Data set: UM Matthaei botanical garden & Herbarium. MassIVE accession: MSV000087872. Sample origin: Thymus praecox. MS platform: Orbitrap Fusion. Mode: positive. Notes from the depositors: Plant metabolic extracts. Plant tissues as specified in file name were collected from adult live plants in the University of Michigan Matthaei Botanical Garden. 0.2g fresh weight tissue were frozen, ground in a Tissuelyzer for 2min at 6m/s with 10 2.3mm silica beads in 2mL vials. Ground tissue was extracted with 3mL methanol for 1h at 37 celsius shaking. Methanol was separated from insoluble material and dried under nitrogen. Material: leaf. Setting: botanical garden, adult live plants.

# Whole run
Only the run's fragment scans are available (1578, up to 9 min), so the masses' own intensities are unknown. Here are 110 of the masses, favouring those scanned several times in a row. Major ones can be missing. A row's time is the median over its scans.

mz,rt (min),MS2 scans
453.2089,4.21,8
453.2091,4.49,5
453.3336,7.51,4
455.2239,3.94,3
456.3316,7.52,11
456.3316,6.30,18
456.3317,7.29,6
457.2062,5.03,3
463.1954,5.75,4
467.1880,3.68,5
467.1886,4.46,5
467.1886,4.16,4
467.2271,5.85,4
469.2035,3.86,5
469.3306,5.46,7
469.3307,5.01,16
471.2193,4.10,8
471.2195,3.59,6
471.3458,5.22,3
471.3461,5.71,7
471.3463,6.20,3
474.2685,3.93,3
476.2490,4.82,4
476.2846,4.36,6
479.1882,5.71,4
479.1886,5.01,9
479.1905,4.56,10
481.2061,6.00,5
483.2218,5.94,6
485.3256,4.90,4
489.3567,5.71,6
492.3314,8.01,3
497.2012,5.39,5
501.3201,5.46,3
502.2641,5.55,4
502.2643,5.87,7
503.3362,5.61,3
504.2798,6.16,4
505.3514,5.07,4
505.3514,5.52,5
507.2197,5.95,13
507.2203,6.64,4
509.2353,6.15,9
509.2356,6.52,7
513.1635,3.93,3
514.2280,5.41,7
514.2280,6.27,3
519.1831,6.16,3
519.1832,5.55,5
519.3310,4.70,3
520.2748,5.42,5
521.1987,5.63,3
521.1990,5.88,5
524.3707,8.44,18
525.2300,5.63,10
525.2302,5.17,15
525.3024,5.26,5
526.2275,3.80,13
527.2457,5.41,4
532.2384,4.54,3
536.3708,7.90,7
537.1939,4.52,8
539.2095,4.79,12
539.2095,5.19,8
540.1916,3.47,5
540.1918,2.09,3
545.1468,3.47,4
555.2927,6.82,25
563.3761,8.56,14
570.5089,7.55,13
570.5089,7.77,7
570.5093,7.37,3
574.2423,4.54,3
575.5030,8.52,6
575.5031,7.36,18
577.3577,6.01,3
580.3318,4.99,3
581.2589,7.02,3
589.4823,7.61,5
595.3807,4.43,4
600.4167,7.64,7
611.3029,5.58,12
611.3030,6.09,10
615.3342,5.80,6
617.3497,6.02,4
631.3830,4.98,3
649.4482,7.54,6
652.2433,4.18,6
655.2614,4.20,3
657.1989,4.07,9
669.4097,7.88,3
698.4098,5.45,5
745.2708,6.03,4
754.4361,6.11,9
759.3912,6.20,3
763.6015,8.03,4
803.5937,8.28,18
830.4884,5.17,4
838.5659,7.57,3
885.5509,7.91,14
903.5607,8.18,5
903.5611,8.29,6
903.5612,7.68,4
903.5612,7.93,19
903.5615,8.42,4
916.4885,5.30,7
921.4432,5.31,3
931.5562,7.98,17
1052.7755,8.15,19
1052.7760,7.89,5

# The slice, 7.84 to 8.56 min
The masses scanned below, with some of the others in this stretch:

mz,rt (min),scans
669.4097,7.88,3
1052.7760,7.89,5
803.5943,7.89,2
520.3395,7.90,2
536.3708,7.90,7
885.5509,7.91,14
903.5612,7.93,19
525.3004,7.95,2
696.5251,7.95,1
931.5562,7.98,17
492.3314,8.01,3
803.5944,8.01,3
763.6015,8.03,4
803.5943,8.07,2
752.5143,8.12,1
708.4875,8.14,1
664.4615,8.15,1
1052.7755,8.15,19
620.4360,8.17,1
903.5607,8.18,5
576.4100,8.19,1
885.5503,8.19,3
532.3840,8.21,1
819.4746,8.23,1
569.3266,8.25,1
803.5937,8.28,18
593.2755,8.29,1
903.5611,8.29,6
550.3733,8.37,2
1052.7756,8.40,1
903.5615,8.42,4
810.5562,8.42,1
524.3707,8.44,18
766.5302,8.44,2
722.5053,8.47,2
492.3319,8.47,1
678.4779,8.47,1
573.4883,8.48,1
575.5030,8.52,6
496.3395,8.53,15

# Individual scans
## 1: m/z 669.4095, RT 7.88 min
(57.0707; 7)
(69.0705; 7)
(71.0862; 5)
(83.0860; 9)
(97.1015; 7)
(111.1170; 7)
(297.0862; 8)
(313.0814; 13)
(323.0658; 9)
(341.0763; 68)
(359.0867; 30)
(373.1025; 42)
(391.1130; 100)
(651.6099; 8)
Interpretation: By mass alone: 111.1170 C8H15+, 97.1015 C7H13+, 83.0860 C6H11+, 71.0862 C5H11+, 69.0705 C5H9+, 57.0707 C4H9+. No confident formula. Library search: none.

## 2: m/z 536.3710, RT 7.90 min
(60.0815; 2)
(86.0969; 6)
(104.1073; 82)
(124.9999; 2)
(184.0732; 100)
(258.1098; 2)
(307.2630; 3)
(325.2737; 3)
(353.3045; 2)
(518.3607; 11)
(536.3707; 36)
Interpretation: Level 3: LPC 19:1 | C27H54NO7P | [M+H]+.
Fragment ions:
86.0969 C5H12N+
104.1073 C5H14NO+
184.0732 C5H15NO4P+
518.3607 C27H53NO6P+
536.3707 precursor

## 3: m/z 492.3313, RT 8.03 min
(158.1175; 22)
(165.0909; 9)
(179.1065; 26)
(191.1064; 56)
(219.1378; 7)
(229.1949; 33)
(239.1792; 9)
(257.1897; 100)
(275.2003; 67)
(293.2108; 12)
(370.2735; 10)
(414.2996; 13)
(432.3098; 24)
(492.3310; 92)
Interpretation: Ion formula probably C28H46NO6+. (p = 0.77).
Fragment ions:
158.1175 C8H16NO2+
165.0909 C10H13O2+
179.1065 C11H15O2+
191.1064 C12H15O2+
219.1378 C14H19O2+
229.1949 C17H25+
239.1792 C18H23+
257.1897 C18H25O+
275.2003 C18H27O2+
293.2108 C18H29O3+
370.2735 C24H36NO2+
414.2996 C26H40NO3+
492.3310 precursor

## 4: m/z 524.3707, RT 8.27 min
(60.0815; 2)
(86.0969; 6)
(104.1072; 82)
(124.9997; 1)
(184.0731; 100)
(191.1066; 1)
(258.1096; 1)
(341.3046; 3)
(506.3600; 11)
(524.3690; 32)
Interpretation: lysophosphatidylcholine; LPC 18:0; C26H54NO7P; [M+H]+. Branching and the place of the chain on the backbone are not determined.
Fragment ions:
86.0969 C5H12N+
104.1072 C5H14NO+
184.0731 C5H15NO4P+
506.3600 C26H53NO6P+
524.3690 precursor

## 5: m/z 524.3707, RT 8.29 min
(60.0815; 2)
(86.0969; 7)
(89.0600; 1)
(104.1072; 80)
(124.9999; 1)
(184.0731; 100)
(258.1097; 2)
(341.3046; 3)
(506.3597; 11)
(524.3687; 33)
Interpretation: Fragments are those of a lysophosphatidylcholine. Mass fits LPC 18:0, C26H54NO7P, as [M+H]+.
Fragment ions:
86.0969 C5H12N+
104.1072 C5H14NO+
184.0731 C5H15NO4P+
506.3597 C26H53NO6P+
524.3687 precursor

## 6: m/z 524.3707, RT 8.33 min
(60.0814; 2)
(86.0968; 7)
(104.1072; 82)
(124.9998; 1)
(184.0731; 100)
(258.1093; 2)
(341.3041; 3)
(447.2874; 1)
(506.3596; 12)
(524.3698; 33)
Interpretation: Lipid: LPC 18:0 (C26H54NO7P, [M+H]+).
Fragment ions:
86.0968 C5H12N+
104.1072 C5H14NO+
184.0731 C5H15NO4P+
524.3698 precursor

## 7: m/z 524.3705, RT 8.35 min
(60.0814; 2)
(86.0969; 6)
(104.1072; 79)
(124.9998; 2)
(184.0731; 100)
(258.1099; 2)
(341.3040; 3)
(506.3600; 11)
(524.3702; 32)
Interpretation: Fragments are those of a lysophosphatidylcholine. Mass fits LPC 18:0, C26H54NO7P, as [M+H]+.
Fragment ions:
86.0969 C5H12N+
104.1072 C5H14NO+
184.0731 C5H15NO4P+
506.3600 C26H53NO6P+
524.3702 precursor

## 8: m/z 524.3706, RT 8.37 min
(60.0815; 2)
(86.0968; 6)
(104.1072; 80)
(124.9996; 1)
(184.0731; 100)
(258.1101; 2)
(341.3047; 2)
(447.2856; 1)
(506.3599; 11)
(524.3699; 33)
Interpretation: lysophosphatidylcholine; LPC 18:0; C26H54NO7P; [M+H]+.
Fragment ions:
86.0968 C5H12N+
104.1072 C5H14NO+
184.0731 C5H15NO4P+
506.3599 C26H53NO6P+
524.3699 precursor

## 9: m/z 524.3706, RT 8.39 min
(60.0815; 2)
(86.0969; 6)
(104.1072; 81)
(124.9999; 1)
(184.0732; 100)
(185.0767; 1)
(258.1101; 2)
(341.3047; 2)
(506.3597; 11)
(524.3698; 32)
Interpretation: LPC 18:0, C26H54NO7P, [M+H]+; lysophosphatidylcholine by its class-specific fragments.
Fragment ions:
86.0969 C5H12N+
104.1072 C5H14NO+
184.0732 C5H15NO4P+
506.3597 C26H53NO6P+
524.3698 precursor

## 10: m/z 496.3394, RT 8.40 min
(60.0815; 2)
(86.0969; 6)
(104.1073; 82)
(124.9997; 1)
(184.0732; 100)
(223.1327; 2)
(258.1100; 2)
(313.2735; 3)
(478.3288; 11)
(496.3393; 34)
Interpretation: Lipid: LPC 16:0 (C24H50NO7P, [M+H]+).
Fragment ions:
86.0969 C5H12N+
104.1073 C5H14NO+
184.0732 C5H15NO4P+
478.3288 C24H49NO6P+
496.3393 precursor

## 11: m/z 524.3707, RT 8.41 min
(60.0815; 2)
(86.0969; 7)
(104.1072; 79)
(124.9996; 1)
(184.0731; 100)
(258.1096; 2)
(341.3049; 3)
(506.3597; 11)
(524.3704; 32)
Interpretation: Lipid: LPC 18:0 (C26H54NO7P, [M+H]+).
Fragment ions:
86.0969 C5H12N+
104.1072 C5H14NO+
184.0731 C5H15NO4P+
506.3597 C26H53NO6P+
524.3704 precursor

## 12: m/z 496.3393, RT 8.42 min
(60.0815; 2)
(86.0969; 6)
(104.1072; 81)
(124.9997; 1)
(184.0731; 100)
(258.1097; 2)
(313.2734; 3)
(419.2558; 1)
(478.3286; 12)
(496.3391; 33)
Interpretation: lysophosphatidylcholine; LPC 16:0; C24H50NO7P; [M+H]+.
Fragment ions:
86.0969 C5H12N+
104.1072 C5H14NO+
184.0731 C5H15NO4P+
478.3286 C24H49NO6P+
496.3391 precursor

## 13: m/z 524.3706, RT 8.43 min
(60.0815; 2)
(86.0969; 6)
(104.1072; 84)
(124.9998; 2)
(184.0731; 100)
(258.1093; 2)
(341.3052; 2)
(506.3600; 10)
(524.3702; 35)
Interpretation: [M+H]+ of LPC 18:0, C26H54NO7P (rule-based lipid annotation). The spectrum gives chain length, not branching or attachment site.
Fragment ions:
86.0969 C5H12N+
104.1072 C5H14NO+
184.0731 C5H15NO4P+
506.3600 C26H53NO6P+
524.3702 precursor

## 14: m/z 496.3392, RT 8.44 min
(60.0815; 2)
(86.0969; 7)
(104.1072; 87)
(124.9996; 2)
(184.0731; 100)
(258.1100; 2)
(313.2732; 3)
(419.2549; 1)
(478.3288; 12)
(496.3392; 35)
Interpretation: Lipid: LPC 16:0 (C24H50NO7P, [M+H]+). The spectrum gives chain length, not branching or attachment site.
Fragment ions:
86.0969 C5H12N+
104.1072 C5H14NO+
184.0731 C5H15NO4P+
478.3288 C24H49NO6P+
496.3392 precursor

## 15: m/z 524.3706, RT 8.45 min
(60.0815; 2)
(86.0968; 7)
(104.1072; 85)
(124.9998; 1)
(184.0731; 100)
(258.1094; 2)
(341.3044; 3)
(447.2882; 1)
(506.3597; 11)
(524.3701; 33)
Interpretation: Lipid: LPC 18:0 (C26H54NO7P, [M+H]+).
Fragment ions:
86.0968 C5H12N+
104.1072 C5H14NO+
184.0731 C5H15NO4P+
506.3597 C26H53NO6P+
524.3701 precursor

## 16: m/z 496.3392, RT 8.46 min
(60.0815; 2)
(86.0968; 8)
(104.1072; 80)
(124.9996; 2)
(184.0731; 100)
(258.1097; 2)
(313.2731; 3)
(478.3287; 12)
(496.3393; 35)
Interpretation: lysophosphatidylcholine; LPC 16:0; C24H50NO7P; [M+H]+.
Fragment ions:
86.0968 C5H12N+
104.1072 C5H14NO+
184.0731 C5H15NO4P+
478.3287 C24H49NO6P+
496.3393 precursor

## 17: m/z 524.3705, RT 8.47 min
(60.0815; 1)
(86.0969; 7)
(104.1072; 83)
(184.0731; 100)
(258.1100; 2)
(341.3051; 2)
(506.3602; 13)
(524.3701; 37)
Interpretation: Level 3: LPC 18:0 | C26H54NO7P | [M+H]+.
Fragment ions:
86.0969 C5H12N+
104.1072 C5H14NO+
184.0731 C5H15NO4P+
506.3602 C26H53NO6P+
524.3701 precursor

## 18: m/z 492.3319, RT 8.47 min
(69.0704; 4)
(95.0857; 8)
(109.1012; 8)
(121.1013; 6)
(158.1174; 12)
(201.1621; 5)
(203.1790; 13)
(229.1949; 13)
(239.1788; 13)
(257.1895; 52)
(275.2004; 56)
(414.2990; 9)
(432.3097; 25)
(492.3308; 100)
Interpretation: Ion formula probably C28H46NO6+. (p = 0.77).
Fragment ions:
69.0704 C5H9+
95.0857 C7H11+
109.1012 C8H13+
121.1013 C9H13+
158.1174 C8H16NO2+
203.1790 C15H23+
229.1949 C17H25+
275.2004 C18H27O2+
492.3308 precursor

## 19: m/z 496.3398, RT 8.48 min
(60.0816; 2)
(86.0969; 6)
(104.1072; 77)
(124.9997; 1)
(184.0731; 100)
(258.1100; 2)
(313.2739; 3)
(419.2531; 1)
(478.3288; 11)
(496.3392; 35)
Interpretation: Lipid: LPC 16:0 (C24H50NO7P, [M+H]+).
Fragment ions:
86.0969 C5H12N+
104.1072 C5H14NO+
184.0731 C5H15NO4P+
478.3288 C24H49NO6P+
496.3392 precursor

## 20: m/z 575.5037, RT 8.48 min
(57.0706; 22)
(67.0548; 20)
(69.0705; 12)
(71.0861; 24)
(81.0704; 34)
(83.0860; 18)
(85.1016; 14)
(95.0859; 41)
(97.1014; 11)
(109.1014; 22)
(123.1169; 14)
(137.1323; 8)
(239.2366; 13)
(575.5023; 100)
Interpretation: Likely formula C37H68O5 ([M+H-H2O]+, ion C37H67O4+). (p = 0.95). Likely class: Glycerolipids.
Fragment ions:
57.0706 C4H9+
67.0548 C5H7+
69.0705 C5H9+
71.0861 C5H11+
81.0704 C6H9+
83.0860 C6H11+
85.1016 C6H13+
95.0859 C7H11+
97.1014 C7H13+
109.1014 C8H13+
123.1169 C9H15+
137.1323 C10H17+
239.2366 C16H31O+
575.5023 precursor

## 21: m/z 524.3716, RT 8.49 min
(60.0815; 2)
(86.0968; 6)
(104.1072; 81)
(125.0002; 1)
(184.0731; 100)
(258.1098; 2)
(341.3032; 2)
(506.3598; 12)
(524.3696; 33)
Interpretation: LPC 18:0, C26H54NO7P, [M+H]+; lysophosphatidylcholine by its class-specific fragments.
Fragment ions:
86.0968 C5H12N+
104.1072 C5H14NO+
184.0731 C5H15NO4P+
506.3598 C26H53NO6P+
524.3696 precursor

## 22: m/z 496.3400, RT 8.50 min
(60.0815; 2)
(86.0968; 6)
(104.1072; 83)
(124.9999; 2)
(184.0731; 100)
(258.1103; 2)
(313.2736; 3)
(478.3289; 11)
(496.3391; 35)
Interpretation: [M+H]+ of LPC 16:0, C24H50NO7P (rule-based lipid annotation).
Fragment ions:
86.0968 C5H12N+
104.1072 C5H14NO+
184.0731 C5H15NO4P+
478.3289 C24H49NO6P+
496.3391 precursor

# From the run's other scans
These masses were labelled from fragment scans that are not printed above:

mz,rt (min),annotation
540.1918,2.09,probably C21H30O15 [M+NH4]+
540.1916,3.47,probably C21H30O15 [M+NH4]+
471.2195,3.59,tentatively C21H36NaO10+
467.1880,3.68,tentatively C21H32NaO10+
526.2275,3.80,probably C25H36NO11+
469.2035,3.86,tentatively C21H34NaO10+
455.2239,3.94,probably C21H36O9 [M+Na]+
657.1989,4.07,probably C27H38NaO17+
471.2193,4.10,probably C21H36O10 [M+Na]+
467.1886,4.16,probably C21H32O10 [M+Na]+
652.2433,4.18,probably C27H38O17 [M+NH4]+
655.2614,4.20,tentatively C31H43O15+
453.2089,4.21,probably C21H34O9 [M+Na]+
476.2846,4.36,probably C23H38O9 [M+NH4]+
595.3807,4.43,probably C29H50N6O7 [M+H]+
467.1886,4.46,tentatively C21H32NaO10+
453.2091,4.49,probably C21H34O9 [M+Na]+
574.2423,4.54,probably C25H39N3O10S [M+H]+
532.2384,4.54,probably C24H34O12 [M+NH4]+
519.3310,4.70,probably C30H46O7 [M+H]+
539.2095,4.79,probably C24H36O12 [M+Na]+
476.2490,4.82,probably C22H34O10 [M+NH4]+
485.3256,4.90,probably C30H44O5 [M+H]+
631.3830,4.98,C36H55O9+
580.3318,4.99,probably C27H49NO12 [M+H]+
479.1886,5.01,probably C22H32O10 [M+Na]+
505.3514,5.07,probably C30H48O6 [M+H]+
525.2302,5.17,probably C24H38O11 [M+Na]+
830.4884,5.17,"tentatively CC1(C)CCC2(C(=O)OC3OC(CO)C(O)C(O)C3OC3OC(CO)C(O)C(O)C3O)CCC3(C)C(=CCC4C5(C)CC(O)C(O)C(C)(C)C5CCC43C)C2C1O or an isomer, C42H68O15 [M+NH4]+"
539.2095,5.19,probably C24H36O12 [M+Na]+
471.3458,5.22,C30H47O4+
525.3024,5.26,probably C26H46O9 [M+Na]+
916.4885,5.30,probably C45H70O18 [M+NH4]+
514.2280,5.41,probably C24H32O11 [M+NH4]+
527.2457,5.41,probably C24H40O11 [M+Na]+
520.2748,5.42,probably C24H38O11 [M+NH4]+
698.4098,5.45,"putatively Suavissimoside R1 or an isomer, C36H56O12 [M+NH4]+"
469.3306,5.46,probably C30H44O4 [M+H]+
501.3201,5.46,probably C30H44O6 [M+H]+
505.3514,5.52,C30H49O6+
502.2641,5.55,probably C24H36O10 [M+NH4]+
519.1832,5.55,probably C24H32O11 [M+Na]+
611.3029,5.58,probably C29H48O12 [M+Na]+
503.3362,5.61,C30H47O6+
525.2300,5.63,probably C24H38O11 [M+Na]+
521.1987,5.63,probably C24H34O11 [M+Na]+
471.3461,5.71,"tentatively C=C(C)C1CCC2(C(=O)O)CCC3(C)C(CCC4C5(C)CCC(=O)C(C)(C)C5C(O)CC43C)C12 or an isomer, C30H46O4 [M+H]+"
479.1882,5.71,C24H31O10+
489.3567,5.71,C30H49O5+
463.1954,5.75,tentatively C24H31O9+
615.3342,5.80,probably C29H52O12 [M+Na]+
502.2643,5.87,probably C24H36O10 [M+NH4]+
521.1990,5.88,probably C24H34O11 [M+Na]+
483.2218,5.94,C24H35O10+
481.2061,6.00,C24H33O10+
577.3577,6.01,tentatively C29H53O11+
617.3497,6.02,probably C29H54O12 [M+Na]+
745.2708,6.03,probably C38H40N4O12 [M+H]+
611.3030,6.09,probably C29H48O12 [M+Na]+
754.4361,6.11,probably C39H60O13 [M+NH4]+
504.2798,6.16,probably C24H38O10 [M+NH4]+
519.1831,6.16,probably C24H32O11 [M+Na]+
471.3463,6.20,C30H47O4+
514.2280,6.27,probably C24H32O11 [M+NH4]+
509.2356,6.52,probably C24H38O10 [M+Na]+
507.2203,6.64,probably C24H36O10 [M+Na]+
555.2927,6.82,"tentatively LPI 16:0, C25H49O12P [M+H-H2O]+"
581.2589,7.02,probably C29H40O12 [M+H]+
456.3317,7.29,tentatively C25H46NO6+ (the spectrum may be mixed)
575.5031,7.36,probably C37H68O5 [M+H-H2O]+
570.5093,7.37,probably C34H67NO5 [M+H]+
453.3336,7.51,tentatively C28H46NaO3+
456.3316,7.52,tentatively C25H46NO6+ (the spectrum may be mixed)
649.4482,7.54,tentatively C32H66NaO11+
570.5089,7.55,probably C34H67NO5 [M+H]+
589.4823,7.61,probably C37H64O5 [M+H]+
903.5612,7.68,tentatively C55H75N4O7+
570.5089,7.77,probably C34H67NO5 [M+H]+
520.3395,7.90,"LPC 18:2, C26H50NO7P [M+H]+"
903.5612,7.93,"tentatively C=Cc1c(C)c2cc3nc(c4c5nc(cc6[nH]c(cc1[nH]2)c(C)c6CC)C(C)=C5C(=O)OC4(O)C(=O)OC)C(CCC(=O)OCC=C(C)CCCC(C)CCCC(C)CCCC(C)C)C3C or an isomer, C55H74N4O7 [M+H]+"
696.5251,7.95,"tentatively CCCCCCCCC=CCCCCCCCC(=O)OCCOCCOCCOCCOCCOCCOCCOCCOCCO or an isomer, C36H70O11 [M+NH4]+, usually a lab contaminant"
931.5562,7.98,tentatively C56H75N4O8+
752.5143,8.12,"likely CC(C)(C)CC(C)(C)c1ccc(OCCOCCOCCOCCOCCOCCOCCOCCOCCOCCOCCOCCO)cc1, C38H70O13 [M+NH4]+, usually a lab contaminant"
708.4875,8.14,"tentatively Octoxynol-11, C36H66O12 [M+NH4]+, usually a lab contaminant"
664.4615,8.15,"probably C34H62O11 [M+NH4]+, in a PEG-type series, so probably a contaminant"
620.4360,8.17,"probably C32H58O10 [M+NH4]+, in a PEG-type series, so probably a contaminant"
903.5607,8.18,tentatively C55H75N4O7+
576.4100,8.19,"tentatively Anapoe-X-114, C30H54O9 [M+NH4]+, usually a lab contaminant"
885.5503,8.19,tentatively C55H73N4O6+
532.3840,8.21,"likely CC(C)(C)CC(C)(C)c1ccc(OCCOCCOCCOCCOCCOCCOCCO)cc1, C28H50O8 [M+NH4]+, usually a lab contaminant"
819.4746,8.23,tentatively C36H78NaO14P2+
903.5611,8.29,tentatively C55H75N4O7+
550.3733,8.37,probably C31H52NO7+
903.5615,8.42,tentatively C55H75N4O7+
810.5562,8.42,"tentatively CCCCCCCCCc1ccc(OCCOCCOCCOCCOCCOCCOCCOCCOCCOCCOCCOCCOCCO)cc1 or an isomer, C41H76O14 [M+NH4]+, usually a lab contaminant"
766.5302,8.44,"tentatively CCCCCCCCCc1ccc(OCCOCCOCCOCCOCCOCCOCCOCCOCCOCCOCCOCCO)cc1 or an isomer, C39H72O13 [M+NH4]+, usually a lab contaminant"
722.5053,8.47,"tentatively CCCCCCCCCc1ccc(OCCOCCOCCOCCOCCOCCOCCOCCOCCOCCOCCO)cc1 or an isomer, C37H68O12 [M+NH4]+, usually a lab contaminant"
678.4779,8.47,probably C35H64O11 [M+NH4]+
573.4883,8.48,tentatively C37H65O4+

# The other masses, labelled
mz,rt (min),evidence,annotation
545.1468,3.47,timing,probably [M+Na]+ of the molecule that gives 540.1916 (C21H30O15)
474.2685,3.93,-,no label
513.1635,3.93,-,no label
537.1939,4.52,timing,probably [M+Na]+ of the molecule that gives 532.2384 (C24H34O12)
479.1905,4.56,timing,probably [M+H-2H2O]+ of the molecule that gives 532.2384 (C24H34O12)
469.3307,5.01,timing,probably [M+H-2H2O]+ of the molecule that gives 505.3514 (C30H48O6)
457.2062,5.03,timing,probably [M+H]+ of the molecule that gives 479.1886 (C22H32O10)
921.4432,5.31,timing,probably [M+Na]+ of the molecule that gives 916.4885 (C45H70O18)
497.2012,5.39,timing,probably [M+H]+ of the molecule that gives 514.2280 (C24H32O11)
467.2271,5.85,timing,probably [M+H-H2O]+ of the molecule that gives 502.2643 (C24H36O10)
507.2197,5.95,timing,probably [M+Na]+ of the molecule that gives 502.2643 (C24H36O10)
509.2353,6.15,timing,probably [M+Na]+ of the molecule that gives 504.2798 (C24H38O10)
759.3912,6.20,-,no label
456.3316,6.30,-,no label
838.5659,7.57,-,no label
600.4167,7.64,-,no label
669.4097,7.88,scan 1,no label
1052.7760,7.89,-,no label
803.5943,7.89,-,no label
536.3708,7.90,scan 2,"LPC 19:1, C27H54NO7P [M+H]+"
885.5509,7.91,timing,probably [M+H-H2O]+ of the molecule that gives 903.5612 (C55H74N4O7)
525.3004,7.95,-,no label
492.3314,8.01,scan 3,tentatively C28H46NO6+
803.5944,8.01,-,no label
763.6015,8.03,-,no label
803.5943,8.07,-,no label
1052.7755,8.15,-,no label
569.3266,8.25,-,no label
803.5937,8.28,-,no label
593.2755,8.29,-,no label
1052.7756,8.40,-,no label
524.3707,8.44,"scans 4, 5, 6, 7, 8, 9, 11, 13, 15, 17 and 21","LPC 18:0, C26H54NO7P [M+H]+"
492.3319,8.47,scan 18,tentatively C28H46NO6+
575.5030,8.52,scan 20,probably C37H68O5 [M+H-H2O]+
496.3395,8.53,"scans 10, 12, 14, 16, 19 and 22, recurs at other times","LPC 16:0, C24H50NO7P [M+H]+ (perhaps background, or a peak's tail)"
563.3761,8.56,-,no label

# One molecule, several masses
- At 3.47 min, 2 masses probably come from one molecule, C21H30O15: 540.1916 [M+NH4]+ and 545.1468 [M+Na]+.
- At 4.54 min, 3 masses probably come from one molecule, C24H34O12: 532.2384 [M+NH4]+, 537.1939 [M+Na]+ and 479.1905 [M+H-2H2O]+.
- At 5.01 min, 2 masses probably come from one molecule, C22H32O10: 479.1886 [M+Na]+ and 457.2062 [M+H]+.
- At 5.07 min, 2 masses probably come from one molecule, C30H48O6: 505.3514 [M+H]+ and 469.3307 [M+H-2H2O]+.
- At 5.30 min, 2 masses probably come from one molecule, C45H70O18: 916.4885 [M+NH4]+ and 921.4432 [M+Na]+.
- At 5.41 min, 2 masses probably come from one molecule, C24H32O11: 514.2280 [M+NH4]+ and 497.2012 [M+H]+.
- At 5.87 min, 3 masses probably come from one molecule, C24H36O10: 502.2643 [M+NH4]+, 507.2197 [M+Na]+ and 467.2271 [M+H-H2O]+.
- At 6.16 min, 2 masses probably come from one molecule, C24H38O10: 504.2798 [M+NH4]+ and 509.2353 [M+Na]+.
- At 7.93 min, 2 masses probably come from one molecule, tentatively C=Cc1c(C)c2cc3nc(c4c5nc(cc6[nH]c(cc1[nH]2)c(C)c6CC)C(C)=C5C(=O)OC4(O)C(=O)OC)C(CCC(=O)OCC=C(C)CCCC(C)CCCC(C)CCCC(C)C)C3C or an isomer (C55H74N4O7): 903.5612 [M+H]+ and 885.5509 [M+H-H2O]+.